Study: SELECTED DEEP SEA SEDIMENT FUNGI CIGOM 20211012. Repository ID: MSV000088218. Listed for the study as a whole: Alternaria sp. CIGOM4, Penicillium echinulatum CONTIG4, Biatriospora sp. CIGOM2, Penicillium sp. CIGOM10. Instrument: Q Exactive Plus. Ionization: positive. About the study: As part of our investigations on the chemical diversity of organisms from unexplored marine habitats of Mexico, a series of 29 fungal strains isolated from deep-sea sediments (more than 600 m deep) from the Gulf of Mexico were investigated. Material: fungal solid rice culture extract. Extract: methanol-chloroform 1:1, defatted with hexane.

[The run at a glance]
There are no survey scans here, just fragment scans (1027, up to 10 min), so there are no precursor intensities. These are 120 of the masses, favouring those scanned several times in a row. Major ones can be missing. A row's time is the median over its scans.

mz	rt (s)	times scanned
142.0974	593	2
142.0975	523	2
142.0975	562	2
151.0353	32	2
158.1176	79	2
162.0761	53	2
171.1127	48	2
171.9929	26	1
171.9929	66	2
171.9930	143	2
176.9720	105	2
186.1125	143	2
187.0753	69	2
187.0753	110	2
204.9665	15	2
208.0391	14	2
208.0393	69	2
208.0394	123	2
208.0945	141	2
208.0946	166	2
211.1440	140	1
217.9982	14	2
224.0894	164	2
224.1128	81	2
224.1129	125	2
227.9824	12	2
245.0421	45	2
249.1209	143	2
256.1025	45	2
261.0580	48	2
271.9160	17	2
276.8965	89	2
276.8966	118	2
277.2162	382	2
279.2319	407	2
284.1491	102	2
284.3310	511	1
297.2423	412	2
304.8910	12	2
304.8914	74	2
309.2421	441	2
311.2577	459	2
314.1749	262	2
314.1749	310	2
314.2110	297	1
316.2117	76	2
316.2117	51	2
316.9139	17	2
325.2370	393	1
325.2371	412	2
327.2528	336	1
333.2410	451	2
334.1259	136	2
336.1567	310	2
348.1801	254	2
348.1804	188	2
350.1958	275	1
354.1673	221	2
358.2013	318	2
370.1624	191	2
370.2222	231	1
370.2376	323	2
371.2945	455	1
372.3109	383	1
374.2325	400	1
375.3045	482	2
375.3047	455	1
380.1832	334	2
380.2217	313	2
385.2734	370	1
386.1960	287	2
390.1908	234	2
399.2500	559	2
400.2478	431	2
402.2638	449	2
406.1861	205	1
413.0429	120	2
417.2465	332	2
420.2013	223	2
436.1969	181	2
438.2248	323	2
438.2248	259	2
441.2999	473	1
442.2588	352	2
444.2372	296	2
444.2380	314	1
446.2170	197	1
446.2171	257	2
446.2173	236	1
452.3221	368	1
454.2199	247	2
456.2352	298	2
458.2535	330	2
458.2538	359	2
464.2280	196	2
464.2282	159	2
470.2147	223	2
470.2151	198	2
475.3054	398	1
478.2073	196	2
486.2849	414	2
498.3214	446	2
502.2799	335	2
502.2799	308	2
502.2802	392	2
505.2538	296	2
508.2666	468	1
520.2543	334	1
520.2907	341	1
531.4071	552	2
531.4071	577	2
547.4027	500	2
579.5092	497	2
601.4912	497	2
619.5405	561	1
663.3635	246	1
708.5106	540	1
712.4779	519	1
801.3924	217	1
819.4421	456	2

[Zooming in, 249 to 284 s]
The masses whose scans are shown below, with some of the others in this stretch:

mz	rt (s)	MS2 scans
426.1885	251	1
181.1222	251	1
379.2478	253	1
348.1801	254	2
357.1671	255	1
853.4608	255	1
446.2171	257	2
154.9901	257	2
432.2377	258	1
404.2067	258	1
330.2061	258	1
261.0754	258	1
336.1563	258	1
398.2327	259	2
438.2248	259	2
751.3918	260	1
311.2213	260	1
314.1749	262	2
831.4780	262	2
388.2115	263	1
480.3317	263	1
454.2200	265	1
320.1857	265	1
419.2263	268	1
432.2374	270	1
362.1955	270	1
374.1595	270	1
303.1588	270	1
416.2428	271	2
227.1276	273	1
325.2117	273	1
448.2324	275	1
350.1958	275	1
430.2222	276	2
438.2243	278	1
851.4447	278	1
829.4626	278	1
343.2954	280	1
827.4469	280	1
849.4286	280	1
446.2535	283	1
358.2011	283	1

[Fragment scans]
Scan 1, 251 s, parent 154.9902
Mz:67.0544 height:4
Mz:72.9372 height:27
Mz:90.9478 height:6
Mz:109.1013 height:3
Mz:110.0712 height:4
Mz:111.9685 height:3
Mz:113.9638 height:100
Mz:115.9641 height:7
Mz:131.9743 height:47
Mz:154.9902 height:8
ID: Likely inorganic or metal-containing ion.

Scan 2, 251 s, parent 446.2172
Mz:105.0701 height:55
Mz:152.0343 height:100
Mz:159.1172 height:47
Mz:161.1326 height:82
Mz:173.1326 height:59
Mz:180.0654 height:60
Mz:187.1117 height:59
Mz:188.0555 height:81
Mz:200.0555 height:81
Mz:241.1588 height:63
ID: Composition C24H32NO7+; not identified further.
Peaks: 241.1588 C17H21O+; 200.0555 C8H10NO5+; 188.0555 C7H10NO5+; 187.1117 C13H15O+; 180.0654 C9H10NO3+; 152.0343 C7H6NO3+; 105.0701 C8H9+

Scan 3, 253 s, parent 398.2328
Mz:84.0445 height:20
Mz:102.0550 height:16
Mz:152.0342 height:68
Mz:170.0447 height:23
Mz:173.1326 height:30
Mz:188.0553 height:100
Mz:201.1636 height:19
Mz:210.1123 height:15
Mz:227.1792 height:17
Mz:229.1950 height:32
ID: Likely formula C24H31NO4 ([M+H]+, ion C24H32NO4+). Class: Pyrrolines.
Candidates for C24H31NO4 [M+H]+, with the chance of each: Altercrasin E, CC=CC1C=C2C=CC3CC(C)CCC3C2(C)C(=O)C12C(=O)NC(C(C)O)C2=O (15%); CC=CC=CC1C=CC2CC(C)C=CC2C1(C)C(O)=C1C(=O)NC(C(C)O)C1=O (in silico) (10%); none of these (75%)
Peaks: 229.1950 C17H25+; 227.1792 C17H23+; 210.1123 C11H16NO3+; 201.1636 C15H21+; 170.0447 C7H8NO4+; 152.0342 C7H6NO3+; 102.0550 C4H8NO2+; 84.0445 C4H6NO+

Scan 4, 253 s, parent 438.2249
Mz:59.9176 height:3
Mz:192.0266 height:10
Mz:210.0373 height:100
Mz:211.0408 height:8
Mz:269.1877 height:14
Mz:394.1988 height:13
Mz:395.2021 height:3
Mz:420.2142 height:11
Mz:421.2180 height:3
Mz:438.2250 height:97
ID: Likely formula C24H33NO5 ([M+Na]+, ion C24H33NNaO5+).
Peaks: 438.2250 C24H33NNaO5+ (precursor); 420.2142 C24H31NNaO4+ loss of H2O; 394.1988 C22H29NNaO4+ loss of C2H4O; 269.1877 C17H26NaO+; 210.0373 C7H9NNaO5+; 192.0266 C7H7NNaO4+

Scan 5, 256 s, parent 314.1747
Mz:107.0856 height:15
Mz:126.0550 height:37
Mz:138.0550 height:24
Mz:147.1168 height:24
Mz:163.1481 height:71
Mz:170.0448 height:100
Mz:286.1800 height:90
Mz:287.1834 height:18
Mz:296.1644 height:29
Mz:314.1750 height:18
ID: Composition C19H24NO3+; not identified further.
Peaks: 314.1750 C19H24NO3+ (precursor); 296.1644 C19H22NO2+ loss of H2O; 286.1800 C18H24NO2+ loss of CO; 163.1481 C12H19+; 147.1168 C11H15+; 138.0550 C7H8NO2+; 126.0550 C6H8NO2+; 107.0856 C8H11+

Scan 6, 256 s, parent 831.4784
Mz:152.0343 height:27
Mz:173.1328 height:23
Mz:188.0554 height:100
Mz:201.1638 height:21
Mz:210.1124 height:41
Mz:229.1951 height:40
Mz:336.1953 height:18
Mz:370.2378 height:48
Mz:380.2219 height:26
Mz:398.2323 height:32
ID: Formula: undetermined. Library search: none.

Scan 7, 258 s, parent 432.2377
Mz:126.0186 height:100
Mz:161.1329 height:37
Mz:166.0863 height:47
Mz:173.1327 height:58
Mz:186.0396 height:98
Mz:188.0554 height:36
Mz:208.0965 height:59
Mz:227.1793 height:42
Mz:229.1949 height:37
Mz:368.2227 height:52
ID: Likely formula C24H33NO6 ([M+H]+, ion C24H34NO6+).
Peaks: 368.2227 C23H30NO3+ loss of CH2O2 + H2O; 229.1949 C17H25+; 227.1793 C17H23+; 208.0965 C11H14NO3+; 188.0554 C7H10NO5+; 186.0396 C7H8NO5+; 166.0863 C9H12NO2+; 126.0186 C5H4NO3+

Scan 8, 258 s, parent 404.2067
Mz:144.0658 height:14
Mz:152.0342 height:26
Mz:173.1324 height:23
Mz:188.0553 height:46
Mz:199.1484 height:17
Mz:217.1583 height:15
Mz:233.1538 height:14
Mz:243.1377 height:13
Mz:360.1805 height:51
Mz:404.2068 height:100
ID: Likely formula C22H29NO6 ([M+H]+, ion C22H30NO6+).
Peaks: 404.2068 C22H30NO6+ (precursor); 360.1805 C20H26NO5+ loss of C2H4O; 243.1377 C16H19O2+; 233.1538 C15H21O2+; 217.1583 C15H21O+; 199.1484 C15H19+; 188.0553 C7H10NO5+; 152.0342 C7H6NO3+; 144.0658 C6H10NO3+

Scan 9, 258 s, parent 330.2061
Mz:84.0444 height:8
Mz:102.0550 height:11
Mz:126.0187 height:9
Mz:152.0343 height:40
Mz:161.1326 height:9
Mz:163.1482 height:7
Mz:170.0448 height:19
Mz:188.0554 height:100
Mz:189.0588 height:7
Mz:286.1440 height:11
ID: Tentative composition C20H28NO3+. Some main peaks are unassigned, so the spectrum may be mixed.

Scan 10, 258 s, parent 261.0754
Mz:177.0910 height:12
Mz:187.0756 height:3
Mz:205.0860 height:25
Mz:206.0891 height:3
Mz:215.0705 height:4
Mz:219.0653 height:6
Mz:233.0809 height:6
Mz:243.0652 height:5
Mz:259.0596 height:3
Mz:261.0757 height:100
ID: Likely formula C14H12O5 ([M+H]+, ion C14H13O5+).
Candidates for C14H12O5 [M+H]+, with the chance of each: COc1cc(O)c2c(=O)oc3c(c2c1)C(=O)CC3C (5%); 1-deoxyrubralactone, COc1cc(O)c2c(=O)oc3c(c2c1)C(C)CC3=O (5%); 6-hydroxy-2,3,8-trimethyl-4-oxochromene-5,7-dicarbaldehyde, Cc1oc2c(C)c(C=O)c(O)c(C=O)c2c(=O)c1C (4%); none of these (86%)
Peaks: 261.0757 C14H13O5+ (precursor); 243.0652 C14H11O4+ loss of H2O; 233.0809 C13H13O4+ loss of CO; 219.0653 C12H11O4+ loss of C2H2O; 215.0705 C13H11O3+ loss of CH2O2; 205.0860 C12H13O3+ loss of C2O2; 187.0756 C12H11O2+ loss of C2H2O3; 177.0910 C11H13O2+ loss of C3O3

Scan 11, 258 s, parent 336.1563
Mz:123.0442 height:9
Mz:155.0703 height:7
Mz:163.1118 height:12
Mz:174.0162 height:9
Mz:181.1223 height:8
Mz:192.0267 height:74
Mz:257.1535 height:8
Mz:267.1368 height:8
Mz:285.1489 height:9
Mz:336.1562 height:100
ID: Tentative composition C19H23NNaO3+. Another ion of the same compound would help confirm this.

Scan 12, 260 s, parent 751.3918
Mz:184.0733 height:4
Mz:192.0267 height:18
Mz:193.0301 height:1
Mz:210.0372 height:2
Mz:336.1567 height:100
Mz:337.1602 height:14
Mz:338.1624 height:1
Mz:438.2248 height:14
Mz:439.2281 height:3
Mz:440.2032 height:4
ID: Ranked ion formulas (unconfirmed): C43H56N2NaO8+, score 0.23. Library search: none.

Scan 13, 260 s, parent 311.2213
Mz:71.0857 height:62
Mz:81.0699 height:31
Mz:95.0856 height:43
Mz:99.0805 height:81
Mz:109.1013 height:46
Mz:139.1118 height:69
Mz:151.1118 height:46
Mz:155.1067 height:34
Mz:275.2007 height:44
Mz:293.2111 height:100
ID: Composition C18H31O4+; not identified further.
Peaks: 293.2111 C18H29O3+ loss of H2O; 275.2007 C18H27O2+ loss of 2 H2O; 155.1067 C9H15O2+; 151.1118 C10H15O+; 139.1118 C9H15O+; 109.1013 C8H13+; 99.0805 C6H11O+; 95.0856 C7H11+; 81.0699 C6H9+; 71.0857 C5H11+

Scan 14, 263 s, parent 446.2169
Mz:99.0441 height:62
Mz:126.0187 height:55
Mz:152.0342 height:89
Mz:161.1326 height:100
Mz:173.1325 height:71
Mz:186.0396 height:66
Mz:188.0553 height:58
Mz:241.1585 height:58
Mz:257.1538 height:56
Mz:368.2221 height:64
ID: Tentative composition C24H32NO7+.
Peaks: 368.2221 C23H30NO3+ loss of CH2O4; 257.1538 C17H21O2+; 241.1585 C17H21O+; 188.0553 C7H10NO5+; 186.0396 C7H8NO5+; 152.0342 C7H6NO3+; 126.0187 C5H4NO3+; 99.0441 C5H7O2+

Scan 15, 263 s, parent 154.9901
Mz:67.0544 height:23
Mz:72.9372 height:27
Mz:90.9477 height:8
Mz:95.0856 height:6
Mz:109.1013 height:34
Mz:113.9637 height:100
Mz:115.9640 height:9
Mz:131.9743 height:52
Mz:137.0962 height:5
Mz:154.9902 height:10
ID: Reads as iron adduct ion (FeC4H7N2O+).

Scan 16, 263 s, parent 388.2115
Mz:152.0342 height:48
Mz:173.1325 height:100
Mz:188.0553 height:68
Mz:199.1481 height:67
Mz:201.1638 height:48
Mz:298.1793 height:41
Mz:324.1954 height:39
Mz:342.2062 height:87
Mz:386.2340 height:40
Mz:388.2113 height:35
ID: Composition C22H30NO5+; not identified further.
Peaks: 388.2113 C22H30NO5+ (precursor); 342.2062 C21H28NO3+ loss of CH2O2; 324.1954 C21H26NO2+ loss of CH2O2 + H2O; 298.1793 C19H24NO2+ loss of C3H6O3; 201.1638 C15H21+; 199.1481 C15H19+; 188.0553 C7H10NO5+; 152.0342 C7H6NO3+

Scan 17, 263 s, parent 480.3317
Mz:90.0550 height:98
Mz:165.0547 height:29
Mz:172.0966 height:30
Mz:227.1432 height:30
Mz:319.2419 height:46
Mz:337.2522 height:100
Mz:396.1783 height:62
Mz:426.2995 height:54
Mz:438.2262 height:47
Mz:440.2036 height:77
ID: Likely formula C27H45NO6 ([M+H]+, ion C27H46NO6+). Class: Steroids and steroid derivatives.
Candidates for C27H45NO6 [M+H]+, with the chance of each: Cholylsarcosine, CC(CCC(=O)N(C)CC(=O)O)C1CCC2C3C(O)CC4CC(O)CCC4(C)C3CC(O)C12C (12%); Ala-CA, CC(NC(=O)CCC(C)C1CCC2C3C(O)CC4CC(O)CCC4(C)C3CC(O)C12C)C(=O)O (9%); CC(CCC(=O)NCCC(=O)O)C1CCC2C3C(O)CC4CC(O)CCC4(C)C3CC(O)C12C (7%); COC(=O)CNC(=O)CCC(C)C1CCC2C3C(O)CC4CC(O)CCC4(C)C3CC(O)C12C (in silico) (4%); none of these (68%)
Peaks: 426.2995 C27H40NO3+ loss of 3 H2O; 337.2522 C24H33O+; 319.2419 C24H31+; 227.1432 C16H19O+; 172.0966 C8H14NO3+; 165.0547 C9H9O3+; 90.0550 C3H8NO2+

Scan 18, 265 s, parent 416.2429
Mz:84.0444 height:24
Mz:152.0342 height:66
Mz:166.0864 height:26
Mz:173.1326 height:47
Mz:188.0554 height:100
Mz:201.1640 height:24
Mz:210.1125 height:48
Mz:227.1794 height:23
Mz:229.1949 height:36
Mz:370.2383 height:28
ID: Composition C24H34NO5+; not identified further.
Peaks: 370.2383 C23H32NO3+ loss of CH2O2; 229.1949 C17H25+; 227.1794 C17H23+; 210.1125 C11H16NO3+; 201.1640 C15H21+; 188.0554 C7H10NO5+; 166.0864 C9H12NO2+; 152.0342 C7H6NO3+; 84.0444 C4H6NO+

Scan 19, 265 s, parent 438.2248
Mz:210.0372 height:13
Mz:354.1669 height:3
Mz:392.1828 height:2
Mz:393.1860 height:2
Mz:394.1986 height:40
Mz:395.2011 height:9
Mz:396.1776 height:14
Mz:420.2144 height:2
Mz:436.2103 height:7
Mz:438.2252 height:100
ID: Likely formula C24H33NO5 ([M+Na]+, ion C24H33NNaO5+).
Peaks: 438.2252 C24H33NNaO5+ (precursor); 420.2144 C24H31NNaO4+ loss of H2O; 396.1776 C21H27NNaO5+ loss of C3H6; 394.1986 C22H29NNaO4+ loss of C2H4O; 392.1828 C22H27NNaO4+ loss of C2H6O; 354.1669 C19H25NNaO4+ loss of C5H8O; 210.0372 C7H9NNaO5+

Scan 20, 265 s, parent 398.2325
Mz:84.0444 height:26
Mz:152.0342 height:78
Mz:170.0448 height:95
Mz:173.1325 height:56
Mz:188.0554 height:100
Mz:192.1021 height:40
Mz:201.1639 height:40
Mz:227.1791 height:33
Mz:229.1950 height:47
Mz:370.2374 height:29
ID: Likely formula C24H31NO4 ([M+H]+, ion C24H32NO4+). Class: Pyrrolines.
Candidates for C24H31NO4 [M+H]+, with the chance of each: Altercrasin E, CC=CC1C=C2C=CC3CC(C)CCC3C2(C)C(=O)C12C(=O)NC(C(C)O)C2=O (15%); CC=CC=CC1C=CC2CC(C)C=CC2C1(C)C(O)=C1C(=O)NC(C(C)O)C1=O (in silico) (10%); none of these (75%)
Peaks: 370.2374 C23H32NO3+ loss of CO; 229.1950 C17H25+; 227.1791 C17H23+; 201.1639 C15H21+; 192.1021 C11H14NO2+; 170.0448 C7H8NO4+; 152.0342 C7H6NO3+; 84.0444 C4H6NO+

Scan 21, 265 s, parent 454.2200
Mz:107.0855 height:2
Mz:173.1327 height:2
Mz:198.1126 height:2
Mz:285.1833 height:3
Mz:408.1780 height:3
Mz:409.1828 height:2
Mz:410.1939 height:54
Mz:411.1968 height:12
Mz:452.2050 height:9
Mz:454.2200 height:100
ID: Likely formula C24H33NO6 ([M+Na]+, ion C24H33NNaO6+).
Peaks: 454.2200 C24H33NNaO6+ (precursor); 410.1939 C22H29NNaO5+ loss of C2H4O; 408.1780 C22H27NNaO5+ loss of C2H6O; 285.1833 C17H26NaO2+

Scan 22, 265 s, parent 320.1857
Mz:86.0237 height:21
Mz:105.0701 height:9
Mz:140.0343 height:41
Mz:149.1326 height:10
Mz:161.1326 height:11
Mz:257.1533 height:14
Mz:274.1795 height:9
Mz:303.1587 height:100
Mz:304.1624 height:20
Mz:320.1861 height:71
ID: Composition C18H26NO4+; not identified further.
Peaks: 320.1861 C18H26NO4+ (precursor); 303.1587 C18H23O4+ loss of NH3; 274.1795 C17H24NO2+ loss of CH2O2; 257.1533 C17H21O2+ loss of CH5NO2; 149.1326 C11H17+; 140.0343 C6H6NO3+; 105.0701 C8H9+; 86.0237 C3H4NO2+

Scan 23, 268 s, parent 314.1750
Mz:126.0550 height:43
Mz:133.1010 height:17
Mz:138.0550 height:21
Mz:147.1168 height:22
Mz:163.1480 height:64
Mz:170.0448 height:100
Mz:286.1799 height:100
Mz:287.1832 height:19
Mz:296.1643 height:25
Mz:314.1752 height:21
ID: Composition C19H24NO3+; not identified further.
Peaks: 314.1752 C19H24NO3+ (precursor); 296.1643 C19H22NO2+ loss of H2O; 286.1799 C18H24NO2+ loss of CO; 163.1480 C12H19+; 147.1168 C11H15+; 138.0550 C7H8NO2+; 133.1010 C10H13+; 126.0550 C6H8NO2+

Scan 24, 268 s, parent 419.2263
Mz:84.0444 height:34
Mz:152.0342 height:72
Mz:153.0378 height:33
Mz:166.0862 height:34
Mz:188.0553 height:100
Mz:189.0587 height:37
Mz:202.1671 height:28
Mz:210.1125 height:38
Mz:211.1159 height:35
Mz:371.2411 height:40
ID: Small ions: 84.0444 C4H6NO+. Often a marker: 84.0444 (glutamate or glutamine fragment); isomers are possible. Formula: undetermined. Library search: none.

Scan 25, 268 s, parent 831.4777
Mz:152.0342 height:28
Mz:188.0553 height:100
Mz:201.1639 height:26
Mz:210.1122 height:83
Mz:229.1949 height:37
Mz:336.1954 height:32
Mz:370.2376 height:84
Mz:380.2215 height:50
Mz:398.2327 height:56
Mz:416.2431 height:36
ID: Tentative composition C48H67N2O10+. Another ion of the same compound would help confirm this.
Peaks: 416.2431 C24H34NO5+; 398.2327 C24H32NO4+; 380.2215 C24H30NO3+; 370.2376 C23H32NO3+; 336.1954 C22H26NO2+; 229.1949 C17H25+; 210.1122 C11H16NO3+; 201.1639 C15H21+; 188.0553 C7H10NO5+; 152.0342 C7H6NO3+

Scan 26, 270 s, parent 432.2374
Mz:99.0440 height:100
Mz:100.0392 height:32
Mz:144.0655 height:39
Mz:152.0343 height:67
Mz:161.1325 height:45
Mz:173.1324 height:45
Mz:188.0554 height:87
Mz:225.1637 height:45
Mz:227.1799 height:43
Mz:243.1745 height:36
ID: Likely formula C24H33NO6 ([M+H]+, ion C24H34NO6+).
Peaks: 243.1745 C17H23O+; 227.1799 C17H23+; 225.1637 C17H21+; 188.0554 C7H10NO5+; 152.0343 C7H6NO3+; 144.0655 C6H10NO3+; 100.0392 C4H6NO2+; 99.0440 C5H7O2+

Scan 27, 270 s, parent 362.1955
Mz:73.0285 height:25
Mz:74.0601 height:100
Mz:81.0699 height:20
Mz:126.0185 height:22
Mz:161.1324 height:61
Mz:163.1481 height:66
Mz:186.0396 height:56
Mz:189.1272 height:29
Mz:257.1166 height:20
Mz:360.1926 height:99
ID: Likely formula C20H27NO5 ([M+H]+, ion C20H28NO5+).
Candidates for C20H27NO5 [M+H]+, with the chance of each: CC1C=CC2CCCCC2C1c1cc(NCC(O)CO)c(C=O)c(=O)o1 (in silico) (13%); none of these (87%)
Peaks: 257.1166 C16H17O3+; 189.1272 C13H17O+; 186.0396 C7H8NO5+; 163.1481 C12H19+; 126.0185 C5H4NO3+; 81.0699 C6H9+; 74.0601 C3H8NO+; 73.0285 C3H5O2+

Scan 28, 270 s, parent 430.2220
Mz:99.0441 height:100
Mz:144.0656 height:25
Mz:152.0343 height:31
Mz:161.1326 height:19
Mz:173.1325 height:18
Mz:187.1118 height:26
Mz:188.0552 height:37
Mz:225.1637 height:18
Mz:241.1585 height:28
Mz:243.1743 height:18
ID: Tentative composition C24H32NO6+.
Peaks: 243.1743 C17H23O+; 241.1585 C17H21O+; 225.1637 C17H21+; 188.0552 C7H10NO5+; 187.1118 C13H15O+; 152.0343 C7H6NO3+; 144.0656 C6H10NO3+; 99.0441 C5H7O2+

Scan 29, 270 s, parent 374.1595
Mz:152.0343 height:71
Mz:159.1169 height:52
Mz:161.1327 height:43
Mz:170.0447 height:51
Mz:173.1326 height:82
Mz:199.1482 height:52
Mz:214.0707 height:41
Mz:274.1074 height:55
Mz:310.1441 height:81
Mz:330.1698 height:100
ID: Likely formula C20H23NO6 ([M+H]+, ion C20H24NO6+).
Peaks: 330.1698 C19H24NO4+ loss of CO2; 310.1441 C19H20NO3+ loss of CH2O2 + H2O; 274.1074 C15H16NO4+; 214.0707 C9H12NO5+; 199.1482 C15H19+; 170.0447 C7H8NO4+; 152.0343 C7H6NO3+

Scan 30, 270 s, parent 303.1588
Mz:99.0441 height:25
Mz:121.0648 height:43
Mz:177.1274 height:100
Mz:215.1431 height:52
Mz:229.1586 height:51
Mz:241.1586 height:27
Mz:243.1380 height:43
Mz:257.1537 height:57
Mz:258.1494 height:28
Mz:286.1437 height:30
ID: Composition C18H23O4+; not identified further.
Peaks: 257.1537 C17H21O2+ loss of CH2O2; 243.1380 C16H19O2+ loss of C2H4O2; 241.1586 C17H21O+ loss of CH2O3; 229.1586 C16H21O+ loss of C2H2O3; 215.1431 C15H19O+ loss of C3H4O3; 177.1274 C12H17O+; 121.0648 C8H9O+; 99.0441 C5H7O2+

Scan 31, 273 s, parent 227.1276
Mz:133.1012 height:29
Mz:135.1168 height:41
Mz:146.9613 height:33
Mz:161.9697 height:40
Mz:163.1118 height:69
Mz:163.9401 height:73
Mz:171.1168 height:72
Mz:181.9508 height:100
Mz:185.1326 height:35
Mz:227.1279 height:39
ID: Mass differences fit CH2O2 + H2O to 163.1118. Small ions: 163.1118 C11H15O+, 135.1168 C10H15+, 133.1012 C10H13+. Formula: undetermined. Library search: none.

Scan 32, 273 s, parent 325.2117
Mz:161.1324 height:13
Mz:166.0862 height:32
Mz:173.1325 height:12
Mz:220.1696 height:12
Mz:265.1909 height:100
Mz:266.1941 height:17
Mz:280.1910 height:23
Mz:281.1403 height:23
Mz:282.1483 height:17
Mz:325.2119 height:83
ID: Likely formula C17H28N2O4 ([M+H]+, ion C17H29N2O4+). This scan alone may not settle the call.
Peaks: 325.2119 C17H29N2O4+ (precursor); 280.1910 C16H26NO3+ loss of CH3NO; 265.1909 C15H25N2O2+ loss of C2H4O2; 220.1696 C14H22NO+; 166.0862 C9H12NO2+

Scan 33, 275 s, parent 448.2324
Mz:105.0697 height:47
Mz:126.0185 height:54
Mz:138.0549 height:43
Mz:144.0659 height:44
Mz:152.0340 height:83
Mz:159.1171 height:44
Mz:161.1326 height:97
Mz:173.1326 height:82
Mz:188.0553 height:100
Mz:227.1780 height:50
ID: Likely formula C24H33NO7 ([M+H]+, ion C24H34NO7+).
Peaks: 188.0553 C7H10NO5+; 152.0340 C7H6NO3+; 144.0659 C6H10NO3+; 138.0549 C7H8NO2+; 126.0185 C5H4NO3+; 105.0697 C8H9+

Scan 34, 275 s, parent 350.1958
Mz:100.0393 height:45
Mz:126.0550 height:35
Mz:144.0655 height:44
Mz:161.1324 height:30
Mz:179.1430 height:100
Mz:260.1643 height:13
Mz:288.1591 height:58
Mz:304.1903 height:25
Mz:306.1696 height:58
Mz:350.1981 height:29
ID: Likely formula C19H27NO5 ([M+H]+, ion C19H28NO5+).
Peaks: 350.1981 C19H28NO5+ (precursor); 306.1696 C17H24NO4+ loss of C2H4O; 304.1903 C18H26NO3+ loss of CH2O2; 288.1591 C17H22NO3+ loss of C2H6O2; 260.1643 C16H22NO2+ loss of C3H6O3; 179.1430 C12H19O+; 144.0655 C6H10NO3+; 126.0550 C6H8NO2+; 100.0393 C4H6NO2+

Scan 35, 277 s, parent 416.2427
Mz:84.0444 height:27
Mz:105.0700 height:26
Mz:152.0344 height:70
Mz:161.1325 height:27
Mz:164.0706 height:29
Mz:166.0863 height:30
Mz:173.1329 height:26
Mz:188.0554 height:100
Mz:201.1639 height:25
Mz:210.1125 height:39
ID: Composition C24H34NO5+; not identified further.
Peaks: 210.1125 C11H16NO3+; 201.1639 C15H21+; 188.0554 C7H10NO5+; 166.0863 C9H12NO2+; 164.0706 C9H10NO2+; 152.0344 C7H6NO3+; 105.0700 C8H9+; 84.0444 C4H6NO+

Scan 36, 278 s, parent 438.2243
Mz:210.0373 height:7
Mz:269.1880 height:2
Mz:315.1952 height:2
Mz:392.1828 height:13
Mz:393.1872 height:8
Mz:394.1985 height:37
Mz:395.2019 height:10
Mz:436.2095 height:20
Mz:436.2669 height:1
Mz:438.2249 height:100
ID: Likely formula C24H33NO5 ([M+Na]+, ion C24H33NNaO5+).
Peaks: 438.2249 C24H33NNaO5+ (precursor); 394.1985 C22H29NNaO4+ loss of C2H4O; 392.1828 C22H27NNaO4+ loss of C2H6O; 315.1952 C20H27O3+; 269.1880 C17H26NaO+; 210.0373 C7H9NNaO5+

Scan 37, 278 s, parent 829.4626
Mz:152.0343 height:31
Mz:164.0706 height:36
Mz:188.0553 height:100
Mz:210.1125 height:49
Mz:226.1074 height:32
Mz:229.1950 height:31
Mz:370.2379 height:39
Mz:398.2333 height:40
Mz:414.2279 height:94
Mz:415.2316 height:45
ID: Formula: undetermined. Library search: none.

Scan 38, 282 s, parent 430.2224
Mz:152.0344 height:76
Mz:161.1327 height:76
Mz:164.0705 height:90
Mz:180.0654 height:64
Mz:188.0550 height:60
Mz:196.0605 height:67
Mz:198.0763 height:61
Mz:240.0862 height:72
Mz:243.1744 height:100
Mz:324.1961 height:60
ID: Tentative composition C24H32NO6+.
Peaks: 324.1961 C21H26NO2+; 243.1744 C17H23O+; 240.0862 C11H14NO5+; 198.0763 C9H12NO4+; 196.0605 C9H10NO4+; 188.0550 C7H10NO5+; 180.0654 C9H10NO3+; 164.0705 C9H10NO2+; 152.0344 C7H6NO3+

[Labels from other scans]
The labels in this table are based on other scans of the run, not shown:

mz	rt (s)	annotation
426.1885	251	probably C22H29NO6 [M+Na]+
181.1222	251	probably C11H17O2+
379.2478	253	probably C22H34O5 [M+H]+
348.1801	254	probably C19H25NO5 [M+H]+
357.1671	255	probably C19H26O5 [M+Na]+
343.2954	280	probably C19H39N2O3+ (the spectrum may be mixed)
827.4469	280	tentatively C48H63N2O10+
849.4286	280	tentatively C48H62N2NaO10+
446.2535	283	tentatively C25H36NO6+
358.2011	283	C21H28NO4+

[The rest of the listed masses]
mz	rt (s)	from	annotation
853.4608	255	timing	probably [2M+Na]+ of the molecule that gives 438.2248 (C24H33NO5)
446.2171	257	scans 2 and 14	C24H32NO7+
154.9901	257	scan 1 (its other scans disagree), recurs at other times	probably an inorganic or metal-containing ion (perhaps background, or a peak's tail)
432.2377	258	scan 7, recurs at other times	probably C24H33NO6 [M+H]+ (perhaps background, or a peak's tail)
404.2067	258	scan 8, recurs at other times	probably C22H29NO6 [M+H]+ (perhaps background, or a peak's tail)
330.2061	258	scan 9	tentatively C20H28NO3+ (the spectrum may be mixed)
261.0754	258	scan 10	probably C14H12O5 [M+H]+
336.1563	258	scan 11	tentatively C19H23NNaO3+
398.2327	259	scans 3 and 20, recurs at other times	probably C24H31NO4 [M+H]+ (perhaps background, or a peak's tail)
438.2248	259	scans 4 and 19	probably C24H33NO5 [M+Na]+
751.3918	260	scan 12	not assigned
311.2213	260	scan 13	C18H31O4+
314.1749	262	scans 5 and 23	C19H24NO3+
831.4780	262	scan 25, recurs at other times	tentatively C48H67N2O10+ (perhaps background, or a peak's tail)
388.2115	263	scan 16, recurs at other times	C22H30NO5+ (perhaps background, or a peak's tail)
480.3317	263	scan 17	probably C27H45NO6 [M+H]+
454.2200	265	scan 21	probably C24H33NO6 [M+Na]+
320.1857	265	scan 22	C18H26NO4+
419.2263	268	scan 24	not assigned
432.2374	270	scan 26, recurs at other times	probably C24H33NO6 [M+H]+ (perhaps background, or a peak's tail)
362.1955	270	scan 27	probably C20H27NO5 [M+H]+
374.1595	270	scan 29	probably C20H23NO6 [M+H]+
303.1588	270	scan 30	C18H23O4+
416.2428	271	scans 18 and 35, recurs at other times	C24H34NO5+ (perhaps background, or a peak's tail)
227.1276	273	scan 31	not assigned
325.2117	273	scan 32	probably C17H28N2O4 [M+H]+
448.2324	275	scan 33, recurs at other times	probably C24H33NO7 [M+H]+ (perhaps background, or a peak's tail)
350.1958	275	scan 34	probably C19H27NO5 [M+H]+
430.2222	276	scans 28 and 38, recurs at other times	tentatively C24H32NO6+ (perhaps background, or a peak's tail)
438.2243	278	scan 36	probably C24H33NO5 [M+Na]+
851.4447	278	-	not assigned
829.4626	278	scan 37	not assigned

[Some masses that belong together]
- At 259 s, 2 masses probably come from one molecule, C24H33NO5: 438.2248 [M+Na]+ and 853.4608 [2M+Na]+.